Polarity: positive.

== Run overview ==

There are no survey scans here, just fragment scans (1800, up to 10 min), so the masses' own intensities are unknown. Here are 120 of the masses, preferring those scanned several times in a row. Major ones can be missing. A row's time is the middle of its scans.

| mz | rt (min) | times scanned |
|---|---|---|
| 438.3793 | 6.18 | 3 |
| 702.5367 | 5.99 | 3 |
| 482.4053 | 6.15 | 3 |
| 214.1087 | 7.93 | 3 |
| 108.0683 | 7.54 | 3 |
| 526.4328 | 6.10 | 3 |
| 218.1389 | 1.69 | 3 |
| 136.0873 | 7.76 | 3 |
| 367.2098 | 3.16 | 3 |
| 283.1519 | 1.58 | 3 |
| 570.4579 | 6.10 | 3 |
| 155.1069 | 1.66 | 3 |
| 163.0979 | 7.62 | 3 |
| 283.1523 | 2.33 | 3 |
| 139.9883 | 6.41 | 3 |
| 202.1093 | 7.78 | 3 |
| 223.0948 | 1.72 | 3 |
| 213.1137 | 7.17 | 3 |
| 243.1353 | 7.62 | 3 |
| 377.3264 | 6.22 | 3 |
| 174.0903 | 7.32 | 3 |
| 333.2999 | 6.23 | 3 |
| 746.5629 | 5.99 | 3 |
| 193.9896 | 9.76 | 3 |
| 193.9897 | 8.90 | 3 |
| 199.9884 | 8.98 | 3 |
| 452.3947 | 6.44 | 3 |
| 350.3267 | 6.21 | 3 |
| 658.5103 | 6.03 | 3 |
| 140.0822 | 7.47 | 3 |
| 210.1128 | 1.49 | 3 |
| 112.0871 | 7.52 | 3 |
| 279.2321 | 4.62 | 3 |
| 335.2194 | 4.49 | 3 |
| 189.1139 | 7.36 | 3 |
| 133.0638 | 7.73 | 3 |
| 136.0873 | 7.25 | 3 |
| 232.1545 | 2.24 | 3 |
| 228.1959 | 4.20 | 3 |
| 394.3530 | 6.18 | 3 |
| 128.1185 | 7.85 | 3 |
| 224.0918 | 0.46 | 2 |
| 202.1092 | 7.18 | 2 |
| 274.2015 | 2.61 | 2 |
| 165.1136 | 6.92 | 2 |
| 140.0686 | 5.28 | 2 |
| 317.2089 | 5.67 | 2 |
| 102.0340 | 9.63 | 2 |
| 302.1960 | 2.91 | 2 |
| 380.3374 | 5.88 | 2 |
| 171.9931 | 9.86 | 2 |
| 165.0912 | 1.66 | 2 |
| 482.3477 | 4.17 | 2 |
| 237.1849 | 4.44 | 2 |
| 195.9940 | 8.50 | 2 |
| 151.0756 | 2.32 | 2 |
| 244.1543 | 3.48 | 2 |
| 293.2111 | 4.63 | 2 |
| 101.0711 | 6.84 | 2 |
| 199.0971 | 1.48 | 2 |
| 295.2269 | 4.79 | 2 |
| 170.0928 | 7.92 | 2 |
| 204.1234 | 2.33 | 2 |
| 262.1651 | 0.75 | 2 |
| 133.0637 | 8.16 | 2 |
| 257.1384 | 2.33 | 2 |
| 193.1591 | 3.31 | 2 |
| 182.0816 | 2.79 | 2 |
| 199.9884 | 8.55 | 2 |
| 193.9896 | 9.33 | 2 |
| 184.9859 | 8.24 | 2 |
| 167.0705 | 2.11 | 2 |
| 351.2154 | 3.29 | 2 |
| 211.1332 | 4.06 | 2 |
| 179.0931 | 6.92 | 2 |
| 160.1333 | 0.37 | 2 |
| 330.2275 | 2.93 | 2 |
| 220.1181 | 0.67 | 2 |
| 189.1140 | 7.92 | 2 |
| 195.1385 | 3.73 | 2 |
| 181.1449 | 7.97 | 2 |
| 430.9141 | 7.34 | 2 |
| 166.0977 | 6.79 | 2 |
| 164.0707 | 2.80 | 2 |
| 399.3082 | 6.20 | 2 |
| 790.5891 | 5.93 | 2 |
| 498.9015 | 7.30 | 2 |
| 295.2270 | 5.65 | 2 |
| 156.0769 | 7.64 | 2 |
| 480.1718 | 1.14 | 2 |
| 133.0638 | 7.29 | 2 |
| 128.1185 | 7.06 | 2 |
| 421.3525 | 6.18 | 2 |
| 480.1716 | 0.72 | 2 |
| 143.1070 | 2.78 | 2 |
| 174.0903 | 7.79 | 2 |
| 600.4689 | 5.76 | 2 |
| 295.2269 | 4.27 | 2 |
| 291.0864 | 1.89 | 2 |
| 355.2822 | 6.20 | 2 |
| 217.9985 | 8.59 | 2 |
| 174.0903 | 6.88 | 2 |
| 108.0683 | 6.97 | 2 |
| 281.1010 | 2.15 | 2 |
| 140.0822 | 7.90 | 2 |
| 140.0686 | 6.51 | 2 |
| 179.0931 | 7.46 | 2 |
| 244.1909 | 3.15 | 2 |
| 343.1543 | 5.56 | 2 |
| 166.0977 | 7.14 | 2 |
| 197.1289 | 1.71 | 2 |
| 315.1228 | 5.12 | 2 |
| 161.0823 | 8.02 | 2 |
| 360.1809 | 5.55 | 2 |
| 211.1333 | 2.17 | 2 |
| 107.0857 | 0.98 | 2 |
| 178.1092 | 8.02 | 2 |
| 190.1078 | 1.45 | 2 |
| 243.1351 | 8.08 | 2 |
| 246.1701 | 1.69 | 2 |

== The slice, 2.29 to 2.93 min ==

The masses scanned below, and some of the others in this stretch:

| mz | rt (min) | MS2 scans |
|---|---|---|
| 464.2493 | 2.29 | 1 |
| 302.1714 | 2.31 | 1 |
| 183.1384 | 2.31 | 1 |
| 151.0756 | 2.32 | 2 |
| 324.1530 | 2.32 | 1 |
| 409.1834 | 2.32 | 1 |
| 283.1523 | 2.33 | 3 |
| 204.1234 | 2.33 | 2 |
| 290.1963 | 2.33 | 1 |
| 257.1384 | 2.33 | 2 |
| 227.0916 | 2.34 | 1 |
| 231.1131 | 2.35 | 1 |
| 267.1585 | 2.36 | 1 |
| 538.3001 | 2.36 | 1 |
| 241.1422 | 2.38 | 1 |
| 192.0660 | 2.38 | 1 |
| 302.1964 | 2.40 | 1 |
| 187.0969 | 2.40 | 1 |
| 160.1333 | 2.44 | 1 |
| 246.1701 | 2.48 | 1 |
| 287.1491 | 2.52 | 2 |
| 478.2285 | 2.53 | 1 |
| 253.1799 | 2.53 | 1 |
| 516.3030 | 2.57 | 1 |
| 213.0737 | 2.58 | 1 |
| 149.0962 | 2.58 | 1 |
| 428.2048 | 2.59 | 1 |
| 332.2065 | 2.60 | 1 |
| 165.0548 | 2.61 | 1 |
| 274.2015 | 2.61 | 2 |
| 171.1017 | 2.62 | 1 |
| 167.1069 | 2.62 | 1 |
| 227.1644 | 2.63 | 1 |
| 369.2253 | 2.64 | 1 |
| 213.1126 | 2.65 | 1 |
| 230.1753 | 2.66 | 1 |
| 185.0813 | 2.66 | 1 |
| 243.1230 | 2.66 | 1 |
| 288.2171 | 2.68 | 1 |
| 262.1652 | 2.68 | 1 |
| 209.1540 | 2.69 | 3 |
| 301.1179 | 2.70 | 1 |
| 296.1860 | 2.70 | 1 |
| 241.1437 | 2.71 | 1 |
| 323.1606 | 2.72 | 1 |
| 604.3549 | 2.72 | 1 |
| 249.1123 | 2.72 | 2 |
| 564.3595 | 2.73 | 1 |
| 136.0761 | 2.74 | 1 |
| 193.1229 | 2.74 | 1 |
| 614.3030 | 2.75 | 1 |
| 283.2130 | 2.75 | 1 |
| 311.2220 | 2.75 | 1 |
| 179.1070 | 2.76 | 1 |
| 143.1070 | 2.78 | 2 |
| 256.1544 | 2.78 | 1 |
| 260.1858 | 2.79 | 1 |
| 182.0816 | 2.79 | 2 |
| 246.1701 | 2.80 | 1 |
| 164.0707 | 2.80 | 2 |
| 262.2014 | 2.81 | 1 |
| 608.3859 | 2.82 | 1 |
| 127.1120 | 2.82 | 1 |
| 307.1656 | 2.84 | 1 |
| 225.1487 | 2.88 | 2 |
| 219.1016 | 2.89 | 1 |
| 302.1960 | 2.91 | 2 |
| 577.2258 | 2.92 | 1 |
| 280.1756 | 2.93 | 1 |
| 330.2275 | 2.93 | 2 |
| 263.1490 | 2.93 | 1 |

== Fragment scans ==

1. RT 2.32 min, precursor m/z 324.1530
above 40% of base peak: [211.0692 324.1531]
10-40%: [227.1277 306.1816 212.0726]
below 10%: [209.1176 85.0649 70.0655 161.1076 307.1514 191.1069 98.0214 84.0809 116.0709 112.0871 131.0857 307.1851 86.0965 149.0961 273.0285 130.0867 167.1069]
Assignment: Ion formula probably C13H23N3NaO5+. Another ion of the same compound would help confirm this.
Assigned peaks: 70.0655 C4H8N+ | 84.0809 C5H10N+ | 85.0649 C5H9O+ | 98.0214 C2H5NNaO2+ | 116.0709 C5H10NO2+ | 161.1076 C10H13N2+ | 191.1069 C12H15O2+ | 209.1176 C12H17O3+ | 211.0692 C7H12N2NaO4+ | 227.1277 C12H19O4+ (CH4N3NaO lost) | 324.1531 C13H23N3NaO5+ precursor

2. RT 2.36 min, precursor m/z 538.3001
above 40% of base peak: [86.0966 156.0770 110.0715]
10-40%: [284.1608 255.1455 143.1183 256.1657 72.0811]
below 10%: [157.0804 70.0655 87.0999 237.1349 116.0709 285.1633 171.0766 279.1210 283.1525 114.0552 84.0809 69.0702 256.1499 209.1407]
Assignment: Low-mass fragments fit 156.0770 C6H10N3O2+, 143.1183 C7H15N2O+, 116.0709 C5H10NO2+, 110.0715 C5H8N3+, 86.0966 C5H12N+, 72.0811 C4H10N+, 70.0655 C4H8N+. No confident formula. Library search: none.

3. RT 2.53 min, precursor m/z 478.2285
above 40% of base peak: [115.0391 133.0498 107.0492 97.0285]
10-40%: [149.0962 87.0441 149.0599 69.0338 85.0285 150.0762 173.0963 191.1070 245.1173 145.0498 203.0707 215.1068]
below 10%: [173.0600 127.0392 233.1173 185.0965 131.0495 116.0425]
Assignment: [M+NH4]+ of C21H32O11; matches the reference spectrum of CC(CCc1ccc(O)cc1)OC1OC(COC2OCC(O)(CO)C2O)C(O)C(O)C1O. Isomers are not excluded. Class: Lipids and lipid-like molecules > Fatty Acyls.
Assigned peaks: 69.0338 C4H5O+ | 85.0285 C4H5O2+ | 87.0441 C4H7O2+ | 97.0285 C5H5O2+ | 107.0492 C7H7O+ | 115.0391 C5H7O3+ | 127.0392 C6H7O3+ | 131.0495 C9H7O+ | 133.0498 C5H9O4+ | 145.0498 C6H9O4+ | 149.0599 C9H9O2+ | 149.0962 C10H13O+ | 150.0762 C5H12NO4+ | 173.0600 C11H9O2+ | 173.0963 C12H13O+ | 185.0965 C13H13O+ | 191.1070 C12H15O2+ | 203.0707 C12H11O3+ | 215.1068 C14H15O2+ | 233.1173 C14H17O3+ | 245.1173 C15H17O3+

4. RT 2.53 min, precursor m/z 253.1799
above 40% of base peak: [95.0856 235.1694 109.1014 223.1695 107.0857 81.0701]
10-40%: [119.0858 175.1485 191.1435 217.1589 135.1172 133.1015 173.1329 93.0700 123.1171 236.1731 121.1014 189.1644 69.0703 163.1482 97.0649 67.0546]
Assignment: Ion C15H25O3+, likely [M+H]+ of C15H24O3; structure open.
Assigned peaks: 67.0546 C5H7+ | 69.0703 C5H9+ | 81.0701 C6H9+ | 93.0700 C7H9+ | 95.0856 C7H11+ | 97.0649 C6H9O+ | 107.0857 C8H11+ | 109.1014 C8H13+ | 119.0858 C9H11+ | 121.1014 C9H13+ | 123.1171 C9H15+ | 133.1015 C10H13+ | 135.1172 C10H15+ | 163.1482 C12H19+ (C3H6O3 lost) | 173.1329 C13H17+ | 175.1485 C13H19+ (C2H6O3 lost) | 189.1644 C14H21+ (CH2O2 + H2O lost) | 191.1435 C13H19O+ (C2H6O2 lost) | 217.1589 C15H21O+ (2 H2O lost) | 223.1695 C14H23O2+ (CH2O lost) | 235.1694 C15H23O2+ (H2O lost)

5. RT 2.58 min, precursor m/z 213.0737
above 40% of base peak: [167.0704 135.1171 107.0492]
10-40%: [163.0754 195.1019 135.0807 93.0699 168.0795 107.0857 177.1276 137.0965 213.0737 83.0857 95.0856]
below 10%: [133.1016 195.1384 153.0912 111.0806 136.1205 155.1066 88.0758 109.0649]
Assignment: Ion formula probably C8H14NaO5+. The call may need more than this one scan.

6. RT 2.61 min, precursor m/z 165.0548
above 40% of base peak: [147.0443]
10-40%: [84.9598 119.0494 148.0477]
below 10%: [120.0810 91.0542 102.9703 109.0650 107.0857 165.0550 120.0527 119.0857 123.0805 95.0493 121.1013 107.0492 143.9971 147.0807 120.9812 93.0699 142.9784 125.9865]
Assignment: Ion formula probably C9H9O3+. Possibly formed in the source.
Assigned peaks: 91.0542 C7H7+ (C2H2O3 lost) | 119.0494 C8H7O+ (CH2O2 lost) | 147.0443 C9H7O2+ (H2O lost) | 165.0550 C9H9O3+ precursor

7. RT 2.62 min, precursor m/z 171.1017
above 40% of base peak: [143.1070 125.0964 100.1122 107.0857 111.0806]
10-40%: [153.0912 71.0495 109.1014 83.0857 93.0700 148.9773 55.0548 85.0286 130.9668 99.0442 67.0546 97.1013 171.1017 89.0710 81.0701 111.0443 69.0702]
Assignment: Ion C9H15O3+, likely [M+H]+ of C9H14O3; structure open.
Assigned peaks: 55.0548 C4H7+ | 67.0546 C5H7+ | 69.0702 C5H9+ | 71.0495 C4H7O+ | 81.0701 C6H9+ (C3H6O3 lost) | 83.0857 C6H11+ (C3H4O3 lost) | 85.0286 C4H5O2+ (C5H10O lost) | 93.0700 C7H9+ (C2H6O3 lost) | 97.1013 C7H13+ (C2H2O3 lost) | 99.0442 C5H7O2+ (C4H8O lost) | 107.0857 C8H11+ (CH2O2 + H2O lost) | 109.1014 C8H13+ (CH2O3 lost) | 111.0443 C6H7O2+ (C3H8O lost) | 111.0806 C7H11O+ (C2H4O2 lost) | 125.0964 C8H13O+ (CH2O2 lost) | 143.1070 C8H15O2+ (CO lost) | 153.0912 C9H13O2+ (H2O lost) | 171.1017 C9H15O3+ precursor

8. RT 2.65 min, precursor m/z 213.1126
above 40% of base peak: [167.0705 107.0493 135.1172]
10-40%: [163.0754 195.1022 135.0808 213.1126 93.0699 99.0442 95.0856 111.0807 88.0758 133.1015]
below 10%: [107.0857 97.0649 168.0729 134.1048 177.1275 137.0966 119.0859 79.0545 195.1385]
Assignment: Composition C11H17O4+; not identified further.
Assigned peaks: 79.0545 C6H7+ | 93.0699 C7H9+ | 95.0856 C7H11+ | 97.0649 C6H9O+ | 99.0442 C5H7O2+ | 107.0493 C7H7O+ | 107.0857 C8H11+ | 111.0807 C7H11O+ | 119.0859 C9H11+ (C2H6O4 lost) | 133.1015 C10H13+ (CH4O4 lost) | 135.0808 C9H11O+ (C2H6O3 lost) | 135.1172 C10H15+ (CH2O4 lost) | 137.0966 C9H13O+ (C2H4O3 lost) | 163.0754 C10H11O2+ | 167.0705 C9H11O3+ (C2H6O lost) | 195.1022 C11H15O3+ (H2O lost) | 213.1126 C11H17O4+ precursor

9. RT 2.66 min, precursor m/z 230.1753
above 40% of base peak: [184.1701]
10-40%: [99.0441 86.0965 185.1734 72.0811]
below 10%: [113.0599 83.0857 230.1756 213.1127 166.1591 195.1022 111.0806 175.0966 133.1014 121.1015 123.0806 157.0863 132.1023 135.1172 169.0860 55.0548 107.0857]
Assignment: Ion C12H24NO3+, likely [M+H]+ of C12H23NO3; structure open. Class: Carboxylic acids and derivatives.
Assigned peaks: 72.0811 C4H10N+ | 83.0857 C6H11+ | 86.0965 C5H12N+ | 99.0441 C5H7O2+ | 111.0806 C7H11O+ | 113.0599 C6H9O2+ | 121.1015 C9H13+ | 123.0806 C8H11O+ | 132.1023 C6H14NO2+ (C6H10O lost) | 133.1014 C10H13+ | 157.0863 C8H13O3+ (C4H11N lost) | 166.1591 C11H20N+ (CH2O2 + H2O lost) | 184.1701 C11H22NO+ (CH2O2 lost) | 230.1756 C12H24NO3+ precursor

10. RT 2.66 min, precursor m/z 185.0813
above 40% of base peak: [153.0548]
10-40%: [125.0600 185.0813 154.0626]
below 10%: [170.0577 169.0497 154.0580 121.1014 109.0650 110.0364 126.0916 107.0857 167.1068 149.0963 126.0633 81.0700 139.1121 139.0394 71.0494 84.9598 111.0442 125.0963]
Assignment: Ion C9H13O4+, likely [M+H]+ of C9H12O4; structure open.
Assigned peaks: 107.0857 C8H11+ (CH2O4 lost) | 109.0650 C7H9O+ (C2H4O3 lost) | 125.0600 C7H9O2+ (C2H4O2 lost) | 153.0548 C8H9O3+ (CH4O lost) | 154.0626 C8H10O3+• | 169.0497 C8H9O4+ (CH4 lost) | 185.0813 C9H13O4+ precursor
Ranked candidates for C9H12O4 [M+H]+: 3,4,5-Trimethoxyphenol, COc1cc(O)cc(OC)c1OC: 0.27 | 2,4,5-trimethoxyphenol, COc1cc(OC)c(OC)cc1O: 0.14 | 2,4,6-Trimethoxyphenol, COc1cc(OC)c(O)c(OC)c1: 0.03 | something else: 0.56

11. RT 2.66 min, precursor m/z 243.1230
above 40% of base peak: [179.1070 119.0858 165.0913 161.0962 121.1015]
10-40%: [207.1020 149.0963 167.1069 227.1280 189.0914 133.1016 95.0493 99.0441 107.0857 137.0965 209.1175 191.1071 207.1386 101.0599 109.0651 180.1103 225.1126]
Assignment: Level 4: C12H18O5 | [M+H]+.
Assigned peaks: 95.0493 C6H7O+ | 99.0441 C5H7O2+ | 101.0599 C5H9O2+ | 107.0857 C8H11+ | 109.0651 C7H9O+ | 119.0858 C9H11+ | 121.1015 C9H13+ | 133.1016 C10H13+ | 137.0965 C9H13O+ | 149.0963 C10H13O+ (C2H6O4 lost) | 161.0962 C11H13O+ | 165.0913 C10H13O2+ (C2H6O3 lost) | 167.1069 C10H15O2+ (C2H4O3 lost) | 179.1070 C11H15O2+ (CH2O2 + H2O lost) | 189.0914 C12H13O2+ (3 H2O lost) | 207.1020 C12H15O3+ (2 H2O lost) | 225.1126 C12H17O4+ (H2O lost)

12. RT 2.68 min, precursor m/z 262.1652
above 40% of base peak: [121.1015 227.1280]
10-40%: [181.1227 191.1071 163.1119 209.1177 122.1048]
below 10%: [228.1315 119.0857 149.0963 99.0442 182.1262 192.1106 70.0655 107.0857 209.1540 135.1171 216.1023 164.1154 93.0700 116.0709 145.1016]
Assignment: Ion C12H24NO5+, likely [M+NH4]+ of C12H20O5; structure open.
Assigned peaks: 119.0857 C9H11+ | 121.1015 C9H13+ | 163.1119 C11H15O+ | 181.1227 C11H17O2+ | 191.1071 C12H15O2+ | 209.1177 C12H17O3+ (2 H2O + NH3 lost) | 227.1280 C12H19O4+ (H2O + NH3 lost)

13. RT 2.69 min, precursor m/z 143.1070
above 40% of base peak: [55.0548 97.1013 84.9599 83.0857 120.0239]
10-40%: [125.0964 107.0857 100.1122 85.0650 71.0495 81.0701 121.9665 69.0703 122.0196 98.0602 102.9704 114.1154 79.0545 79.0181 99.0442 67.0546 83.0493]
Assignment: Ion C8H15O2+, likely [M+H]+ of C8H14O2; structure open.
Assigned peaks: 55.0548 C4H7+ (C4H8O2 lost) | 67.0546 C5H7+ (C3H8O2 lost) | 69.0703 C5H9+ (C3H6O2 lost) | 71.0495 C4H7O+ (C4H8O lost) | 79.0545 C6H7+ | 81.0701 C6H9+ (C2H6O2 lost) | 83.0493 C5H7O+ (C3H8O lost) | 83.0857 C6H11+ (C2H4O2 lost) | 85.0650 C5H9O+ (C3H6O lost) | 97.1013 C7H13+ (CH2O2 lost) | 99.0442 C5H7O2+ (C3H8 lost) | 107.0857 C8H11+ (2 H2O lost) | 125.0964 C8H13O+ (H2O lost)
Ranked candidates for C8H14O2 [M+H]+: CCCC1CCCC(=O)O1: 0.11 | something else: 0.89

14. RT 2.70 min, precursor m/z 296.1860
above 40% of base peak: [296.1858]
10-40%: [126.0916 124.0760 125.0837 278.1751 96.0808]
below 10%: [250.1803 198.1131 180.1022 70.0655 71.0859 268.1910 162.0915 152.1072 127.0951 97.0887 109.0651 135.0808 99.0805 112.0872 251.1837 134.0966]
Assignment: Composition C16H26NO4+; not identified further.
Assigned peaks: 70.0655 C4H8N+ | 71.0859 C5H11+ | 96.0808 C6H10N+ | 99.0805 C6H11O+ | 109.0651 C7H9O+ | 124.0760 C7H10NO+ | 126.0916 C7H12NO+ | 134.0966 C9H12N+ | 135.0808 C9H11O+ | 152.1072 C9H14NO+ | 162.0915 C10H12NO+ | 180.1022 C10H14NO2+ | 198.1131 C10H16NO3+ (C6H10O lost) | 250.1803 C15H24NO2+ (CH2O2 lost) | 268.1910 C15H26NO3+ (CO lost) | 278.1751 C16H24NO3+ (H2O lost) | 296.1858 C16H26NO4+ precursor

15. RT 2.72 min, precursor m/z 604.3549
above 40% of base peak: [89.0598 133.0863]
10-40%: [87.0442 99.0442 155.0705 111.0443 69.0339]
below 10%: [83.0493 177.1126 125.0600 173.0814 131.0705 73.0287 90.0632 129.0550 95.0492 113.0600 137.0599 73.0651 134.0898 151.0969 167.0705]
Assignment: Ion C26H54NO14+, likely [M+NH4]+ of C26H50O14; structure open.
Assigned peaks: 69.0339 C4H5O+ | 73.0287 C3H5O2+ | 83.0493 C5H7O+ | 87.0442 C4H7O2+ | 89.0598 C4H9O2+ | 99.0442 C5H7O2+ | 111.0443 C6H7O2+ | 125.0600 C7H9O2+ | 129.0550 C6H9O3+ | 131.0705 C6H11O3+ | 133.0863 C6H13O3+ | 155.0705 C8H11O3+ | 173.0814 C8H13O4+ | 177.1126 C8H17O4+

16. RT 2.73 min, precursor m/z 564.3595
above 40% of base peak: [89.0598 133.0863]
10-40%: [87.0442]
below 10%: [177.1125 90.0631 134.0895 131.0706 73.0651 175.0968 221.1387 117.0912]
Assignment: Formula C24H50O13, ion [M+NH4]+. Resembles dodecaethylene glycol (OCCOCCOCCOCCOCCOCCOCCOCCOCCOCCOCCOCCO) but not peak for peak; possibly an isomer. Compound class: Organic oxygen compounds > Organooxygen compounds.
Assigned peaks: 73.0651 C4H9O+ | 87.0442 C4H7O2+ | 89.0598 C4H9O2+ | 117.0912 C6H13O2+ | 131.0706 C6H11O3+ | 133.0863 C6H13O3+ | 175.0968 C8H15O4+ | 177.1125 C8H17O4+ | 221.1387 C10H21O5+

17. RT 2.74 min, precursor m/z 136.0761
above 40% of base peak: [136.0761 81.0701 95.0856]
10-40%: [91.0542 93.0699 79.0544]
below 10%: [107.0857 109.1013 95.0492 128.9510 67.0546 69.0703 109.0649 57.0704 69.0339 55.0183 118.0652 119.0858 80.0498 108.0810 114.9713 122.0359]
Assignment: Composition C8H10NO+; not identified further.
Assigned peaks: 55.0183 C3H3O+ (C5H7N lost) | 67.0546 C5H7+ (C3H3NO lost) | 69.0339 C4H5O+ (C4H5N lost) | 69.0703 C5H9+ (C3HNO lost) | 79.0544 C6H7+ (C2H3NO lost) | 81.0701 C6H9+ (C2HNO lost) | 91.0542 C7H7+ (CH3NO lost) | 93.0699 C7H9+ (HNCO lost) | 95.0492 C6H7O+ (C2H3N lost) | 109.0649 C7H9O+ (HCN lost) | 118.0652 C8H8N+ (H2O lost) | 136.0761 C8H10NO+ precursor

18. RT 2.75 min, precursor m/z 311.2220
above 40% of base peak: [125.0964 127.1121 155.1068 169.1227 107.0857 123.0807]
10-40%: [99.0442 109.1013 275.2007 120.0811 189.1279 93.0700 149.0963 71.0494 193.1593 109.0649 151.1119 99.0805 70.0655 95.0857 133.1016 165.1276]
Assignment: Precursor ion composition C18H31O4+; no structure assigned.
Assigned peaks: 71.0494 C4H7O+ | 93.0700 C7H9+ | 95.0857 C7H11+ | 99.0442 C5H7O2+ | 99.0805 C6H11O+ | 107.0857 C8H11+ | 109.0649 C7H9O+ | 109.1013 C8H13+ | 123.0807 C8H11O+ | 125.0964 C8H13O+ | 127.1121 C8H15O+ | 133.1016 C10H13+ | 149.0963 C10H13O+ | 151.1119 C10H15O+ | 155.1068 C9H15O2+ | 165.1276 C11H17O+ | 169.1227 C10H17O2+ | 193.1593 C13H21O+ | 275.2007 C18H27O2+ (2 H2O lost)

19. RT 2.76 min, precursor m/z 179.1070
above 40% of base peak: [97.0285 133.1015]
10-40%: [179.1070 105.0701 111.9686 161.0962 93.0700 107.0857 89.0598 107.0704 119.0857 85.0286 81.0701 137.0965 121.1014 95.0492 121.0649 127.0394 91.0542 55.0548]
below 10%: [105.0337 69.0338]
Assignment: Composition C11H15O2+; not identified further.
Assigned peaks: 55.0548 C4H7+ | 69.0338 C4H5O+ | 81.0701 C6H9+ (C5H6O2 lost) | 85.0286 C4H5O2+ (C7H10 lost) | 91.0542 C7H7+ (C4H8O2 lost) | 93.0700 C7H9+ (C4H6O2 lost) | 95.0492 C6H7O+ (C5H8O lost) | 97.0285 C5H5O2+ (C6H10 lost) | 105.0337 C7H5O+ (C4H10O lost) | 105.0701 C8H9+ (C3H6O2 lost) | 107.0857 C8H11+ (C3H4O2 lost) | 119.0857 C9H11+ (C2H4O2 lost) | 121.0649 C8H9O+ (C3H6O lost) | 121.1014 C9H13+ (C2H2O2 lost) | 133.1015 C10H13+ (CH2O2 lost) | 137.0965 C9H13O+ (C2H2O lost) | 161.0962 C11H13O+ (H2O lost) | 179.1070 C11H15O2+ precursor

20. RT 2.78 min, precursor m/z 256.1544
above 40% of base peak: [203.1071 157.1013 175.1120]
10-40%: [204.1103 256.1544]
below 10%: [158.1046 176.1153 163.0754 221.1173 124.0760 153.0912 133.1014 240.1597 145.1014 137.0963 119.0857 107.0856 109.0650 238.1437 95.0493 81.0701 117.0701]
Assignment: Composition C13H22NO4+; not identified further.
Assigned peaks: 157.1013 C12H13+ | 163.0754 C10H11O2+ | 175.1120 C12H15O+ | 203.1071 C13H15O2+ (2 H2O + NH3 lost) | 221.1173 C13H17O3+ (H2O + NH3 lost) | 256.1544 C13H22NO4+ precursor

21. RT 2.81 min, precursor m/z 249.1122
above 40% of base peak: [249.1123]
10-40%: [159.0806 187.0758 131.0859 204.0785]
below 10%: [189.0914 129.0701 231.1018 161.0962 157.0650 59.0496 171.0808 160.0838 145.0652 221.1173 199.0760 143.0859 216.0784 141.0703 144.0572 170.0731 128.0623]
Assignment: Composition C14H17O4+; not identified further.
Assigned peaks: 59.0496 C3H7O+ | 129.0701 C10H9+ | 131.0859 C10H11+ | 141.0703 C11H9+ | 143.0859 C11H11+ | 145.0652 C10H9O+ | 157.0650 C11H9O+ (C3H8O3 lost) | 159.0806 C11H11O+ (C3H6O3 lost) | 161.0962 C11H13O+ (C3H4O3 lost) | 171.0808 C12H11O+ (C2H6O3 lost) | 187.0758 C12H11O2+ (C2H6O2 lost) | 189.0914 C12H13O2+ (C2H4O2 lost) | 199.0760 C13H11O2+ | 204.0785 C12H12O3+• | 216.0784 C13H12O3+• | 221.1173 C13H17O3+ (CO lost) | 231.1018 C14H15O3+ (H2O lost) | 249.1123 C14H17O4+ precursor

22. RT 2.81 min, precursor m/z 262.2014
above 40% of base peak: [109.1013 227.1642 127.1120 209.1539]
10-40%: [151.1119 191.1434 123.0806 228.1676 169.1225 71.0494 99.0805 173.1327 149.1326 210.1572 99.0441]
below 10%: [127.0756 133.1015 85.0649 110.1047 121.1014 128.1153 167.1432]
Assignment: Ion C13H28NO4+, likely [M+NH4]+ of C13H24O4; structure open.
Assigned peaks: 71.0494 C4H7O+ | 85.0649 C5H9O+ | 99.0441 C5H7O2+ | 99.0805 C6H11O+ | 109.1013 C8H13+ | 121.1014 C9H13+ | 123.0806 C8H11O+ | 127.0756 C7H11O2+ | 127.1120 C8H15O+ | 133.1015 C10H13+ | 149.1326 C11H17+ | 151.1119 C10H15O+ | 167.1432 C11H19O+ | 169.1225 C10H17O2+ | 173.1327 C13H17+ | 191.1434 C13H19O+ | 209.1539 C13H21O2+ (2 H2O + NH3 lost) | 227.1642 C13H23O3+ (H2O + NH3 lost)
Ranked candidates for C13H24O4 [M+NH4]+: CC(=O)CCC(O)C1(C)CCC(C(C)(C)O)O1: 0.11 | something else: 0.89

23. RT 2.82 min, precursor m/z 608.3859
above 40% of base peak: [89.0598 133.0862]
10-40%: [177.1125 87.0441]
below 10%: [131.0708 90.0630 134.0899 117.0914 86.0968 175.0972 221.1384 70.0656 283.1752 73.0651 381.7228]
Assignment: [M+NH4]+ of C26H54O14. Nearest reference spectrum HO-PEG13-OH, OCCOCCOCCOCCOCCOCCOCCOCCOCCOCCOCCOCCOCCO; the fit is partial, so an isomer is as likely.
Assigned peaks: 73.0651 C4H9O+ | 87.0441 C4H7O2+ | 89.0598 C4H9O2+ | 117.0914 C6H13O2+ | 133.0862 C6H13O3+ | 177.1125 C8H17O4+ | 221.1384 C10H21O5+

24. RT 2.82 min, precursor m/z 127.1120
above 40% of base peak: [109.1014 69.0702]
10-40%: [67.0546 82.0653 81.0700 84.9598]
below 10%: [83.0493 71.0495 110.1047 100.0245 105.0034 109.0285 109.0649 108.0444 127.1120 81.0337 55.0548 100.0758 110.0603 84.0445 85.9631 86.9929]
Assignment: Composition C8H15O+; not identified further.
Assigned peaks: 67.0546 C5H7+ (C3H8O lost) | 69.0702 C5H9+ (C3H6O lost) | 71.0495 C4H7O+ (C4H8 lost) | 81.0700 C6H9+ (C2H6O lost) | 83.0493 C5H7O+ (C3H8 lost) | 109.1014 C8H13+ (H2O lost) | 127.1120 C8H15O+ precursor
Ranked candidates for C8H14O [M+H]+: sulcatone, CC(=O)CCC=C(C)C: 0.32 | 5-Octen-2-one, CCC=CCCC(C)=O: 0.05 | 5-Methyl-5-hepten-2-one, CC=C(C)CCC(C)=O: 0.05 | something else: 0.58

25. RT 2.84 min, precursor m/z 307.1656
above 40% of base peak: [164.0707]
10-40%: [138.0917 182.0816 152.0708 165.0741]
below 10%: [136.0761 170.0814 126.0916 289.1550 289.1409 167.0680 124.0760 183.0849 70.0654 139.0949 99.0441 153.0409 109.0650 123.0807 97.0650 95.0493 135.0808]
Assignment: Composition C16H23N2O4+; not identified further.
Assigned peaks: 126.0916 C7H12NO+ | 136.0761 C8H10NO+ | 138.0917 C8H12NO+ | 152.0708 C8H10NO2+ | 164.0707 C9H10NO2+ | 170.0814 C8H12NO3+ | 182.0816 C9H12NO3+

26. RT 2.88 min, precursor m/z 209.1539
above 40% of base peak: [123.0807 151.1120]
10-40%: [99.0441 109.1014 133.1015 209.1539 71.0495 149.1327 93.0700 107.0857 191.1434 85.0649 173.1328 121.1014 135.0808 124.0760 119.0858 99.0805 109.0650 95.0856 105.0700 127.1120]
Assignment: Composition C13H21O2+; not identified further.
Assigned peaks: 71.0495 C4H7O+ | 85.0649 C5H9O+ | 93.0700 C7H9+ | 95.0856 C7H11+ | 99.0441 C5H7O2+ | 99.0805 C6H11O+ | 105.0700 C8H9+ | 107.0857 C8H11+ | 109.0650 C7H9O+ | 109.1014 C8H13+ | 119.0858 C9H11+ (C4H10O2 lost) | 121.1014 C9H13+ (C4H8O2 lost) | 123.0807 C8H11O+ (C5H10O lost) | 127.1120 C8H15O+ (C5H6O lost) | 133.1015 C10H13+ (C3H8O2 lost) | 135.0808 C9H11O+ (C4H10O lost) | 149.1327 C11H17+ (C2H4O2 lost) | 151.1120 C10H15O+ (C3H6O lost) | 173.1328 C13H17+ (2 H2O lost) | 191.1434 C13H19O+ (H2O lost) | 209.1539 C13H21O2+ precursor

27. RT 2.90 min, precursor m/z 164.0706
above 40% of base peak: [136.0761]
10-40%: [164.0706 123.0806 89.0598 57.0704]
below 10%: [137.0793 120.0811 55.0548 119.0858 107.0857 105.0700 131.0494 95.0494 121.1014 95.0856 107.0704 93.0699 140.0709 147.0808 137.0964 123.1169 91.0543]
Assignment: Composition C9H10NO2+; not identified further.
Assigned peaks: 55.0548 C4H7+ | 105.0700 C8H9+ (CHNO2 lost) | 120.0811 C8H10N+ (CO2 lost) | 136.0761 C8H10NO+ (CO lost) | 164.0706 C9H10NO2+ precursor
Ranked candidates for C9H11NO3 [M+H-H2O]+: Tyrosine, NC(Cc1ccc(O)cc1)C(=O)O: 0.15 | something else: 0.85

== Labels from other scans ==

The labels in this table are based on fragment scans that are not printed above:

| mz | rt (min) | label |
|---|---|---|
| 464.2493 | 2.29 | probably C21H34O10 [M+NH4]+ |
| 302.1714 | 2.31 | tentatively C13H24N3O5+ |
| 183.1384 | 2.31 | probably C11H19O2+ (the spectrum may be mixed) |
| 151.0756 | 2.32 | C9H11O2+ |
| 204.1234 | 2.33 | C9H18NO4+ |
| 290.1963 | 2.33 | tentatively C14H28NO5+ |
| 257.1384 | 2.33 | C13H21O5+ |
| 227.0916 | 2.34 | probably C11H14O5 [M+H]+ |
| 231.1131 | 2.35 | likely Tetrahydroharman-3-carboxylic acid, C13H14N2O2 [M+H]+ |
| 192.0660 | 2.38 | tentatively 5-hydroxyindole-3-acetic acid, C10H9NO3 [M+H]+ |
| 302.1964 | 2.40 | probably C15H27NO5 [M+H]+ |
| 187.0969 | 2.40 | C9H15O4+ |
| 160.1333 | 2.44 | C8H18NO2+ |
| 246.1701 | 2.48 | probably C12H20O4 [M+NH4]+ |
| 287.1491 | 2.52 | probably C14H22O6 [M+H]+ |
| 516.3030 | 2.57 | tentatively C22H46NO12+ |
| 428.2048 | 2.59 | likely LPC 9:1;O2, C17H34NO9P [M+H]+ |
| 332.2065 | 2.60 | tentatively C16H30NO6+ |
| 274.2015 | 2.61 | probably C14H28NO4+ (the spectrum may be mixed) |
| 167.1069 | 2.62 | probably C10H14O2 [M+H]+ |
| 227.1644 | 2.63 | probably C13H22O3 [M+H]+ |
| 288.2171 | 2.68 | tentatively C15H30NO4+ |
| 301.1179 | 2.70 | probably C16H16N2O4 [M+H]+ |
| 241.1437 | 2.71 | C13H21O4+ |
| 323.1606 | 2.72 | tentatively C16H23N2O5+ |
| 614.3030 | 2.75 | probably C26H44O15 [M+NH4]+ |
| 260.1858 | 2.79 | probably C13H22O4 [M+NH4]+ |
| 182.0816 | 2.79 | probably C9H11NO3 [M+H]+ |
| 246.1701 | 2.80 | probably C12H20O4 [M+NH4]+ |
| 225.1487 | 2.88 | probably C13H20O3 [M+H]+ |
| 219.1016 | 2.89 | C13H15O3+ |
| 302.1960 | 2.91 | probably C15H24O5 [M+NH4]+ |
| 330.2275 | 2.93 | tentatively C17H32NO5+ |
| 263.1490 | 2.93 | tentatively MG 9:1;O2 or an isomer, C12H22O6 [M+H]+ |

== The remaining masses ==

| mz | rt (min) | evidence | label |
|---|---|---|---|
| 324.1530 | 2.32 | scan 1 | tentatively C13H23N3NaO5+ |
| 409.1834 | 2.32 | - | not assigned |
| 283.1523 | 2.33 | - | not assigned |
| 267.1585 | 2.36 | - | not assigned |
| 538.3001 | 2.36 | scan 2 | not assigned |
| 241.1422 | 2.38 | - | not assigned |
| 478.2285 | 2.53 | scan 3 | putatively CC(CCc1ccc(O)cc1)OC1OC(COC2OCC(O)(CO)C2O)C(O)C(O)C1O or an isomer, C21H32O11 [M+NH4]+ |
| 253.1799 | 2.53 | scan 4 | probably C15H24O3 [M+H]+ |
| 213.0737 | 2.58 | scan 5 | tentatively C8H14NaO5+ |
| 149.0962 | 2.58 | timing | probably [M+H-H2O]+ of the molecule that gives 167.1069 (C10H14O2) |
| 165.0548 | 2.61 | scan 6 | tentatively C9H9O3+ |
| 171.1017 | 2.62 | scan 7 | probably C9H14O3 [M+H]+ |
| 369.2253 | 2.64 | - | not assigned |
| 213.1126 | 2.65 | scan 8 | C11H17O4+ |
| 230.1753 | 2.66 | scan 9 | probably C12H23NO3 [M+H]+ |
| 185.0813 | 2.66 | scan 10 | probably C9H12O4 [M+H]+ |
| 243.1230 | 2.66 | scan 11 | probably C12H18O5 [M+H]+ |
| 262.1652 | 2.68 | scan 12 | probably C12H20O5 [M+NH4]+ |
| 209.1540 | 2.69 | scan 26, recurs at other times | C13H21O2+ (perhaps background, or a peak's tail) |
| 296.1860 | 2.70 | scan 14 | C16H26NO4+ |
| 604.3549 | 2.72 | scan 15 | probably C26H50O14 [M+NH4]+ |
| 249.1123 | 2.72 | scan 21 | C14H17O4+ |
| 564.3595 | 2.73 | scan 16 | tentatively dodecaethylene glycol or an isomer, C24H50O13 [M+NH4]+, usually a lab contaminant |
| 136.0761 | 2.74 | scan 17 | C8H10NO+ |
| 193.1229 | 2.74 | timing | probably [M+H-2H2O]+ of the molecule that gives 246.1701 (C12H20O4) |
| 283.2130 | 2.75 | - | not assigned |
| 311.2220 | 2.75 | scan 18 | C18H31O4+ |
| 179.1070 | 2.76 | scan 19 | C11H15O2+ |
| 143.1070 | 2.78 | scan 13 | probably C8H14O2 [M+H]+ |
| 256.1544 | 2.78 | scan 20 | C13H22NO4+ |
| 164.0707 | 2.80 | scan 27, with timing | probably [M+H-H2O]+ of the molecule that gives 182.0816 (C9H11NO3) |
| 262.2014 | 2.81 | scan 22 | probably C13H24O4 [M+NH4]+ |
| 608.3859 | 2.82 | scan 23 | tentatively HO-PEG13-OH or an isomer, C26H54O14 [M+NH4]+, usually a lab contaminant |
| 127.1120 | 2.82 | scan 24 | C8H15O+ |
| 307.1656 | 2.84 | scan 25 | C16H23N2O4+ |
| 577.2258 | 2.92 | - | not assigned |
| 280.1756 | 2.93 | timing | probably [M+NH4]+ of the molecule that gives 263.1490 (tentatively MG 9:1;O2 or an isomer) |

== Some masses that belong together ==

- At 2.62 min, 2 masses probably come from one molecule, C10H14O2: 167.1069 [M+H]+ and 149.0962 [M+H-H2O]+.
- At 2.79 min, 2 masses probably come from one molecule, C9H11NO3: 182.0816 [M+H]+ and 164.0707 [M+H-H2O]+.
- At 2.80 min, 2 masses probably come from one molecule, C12H20O4: 246.1701 [M+NH4]+ and 193.1229 [M+H-2H2O]+.
- At 2.93 min, 2 masses probably come from one molecule, tentatively MG 9:1;O2 or an isomer (C12H22O6): 263.1490 [M+H]+ and 280.1756 [M+NH4]+.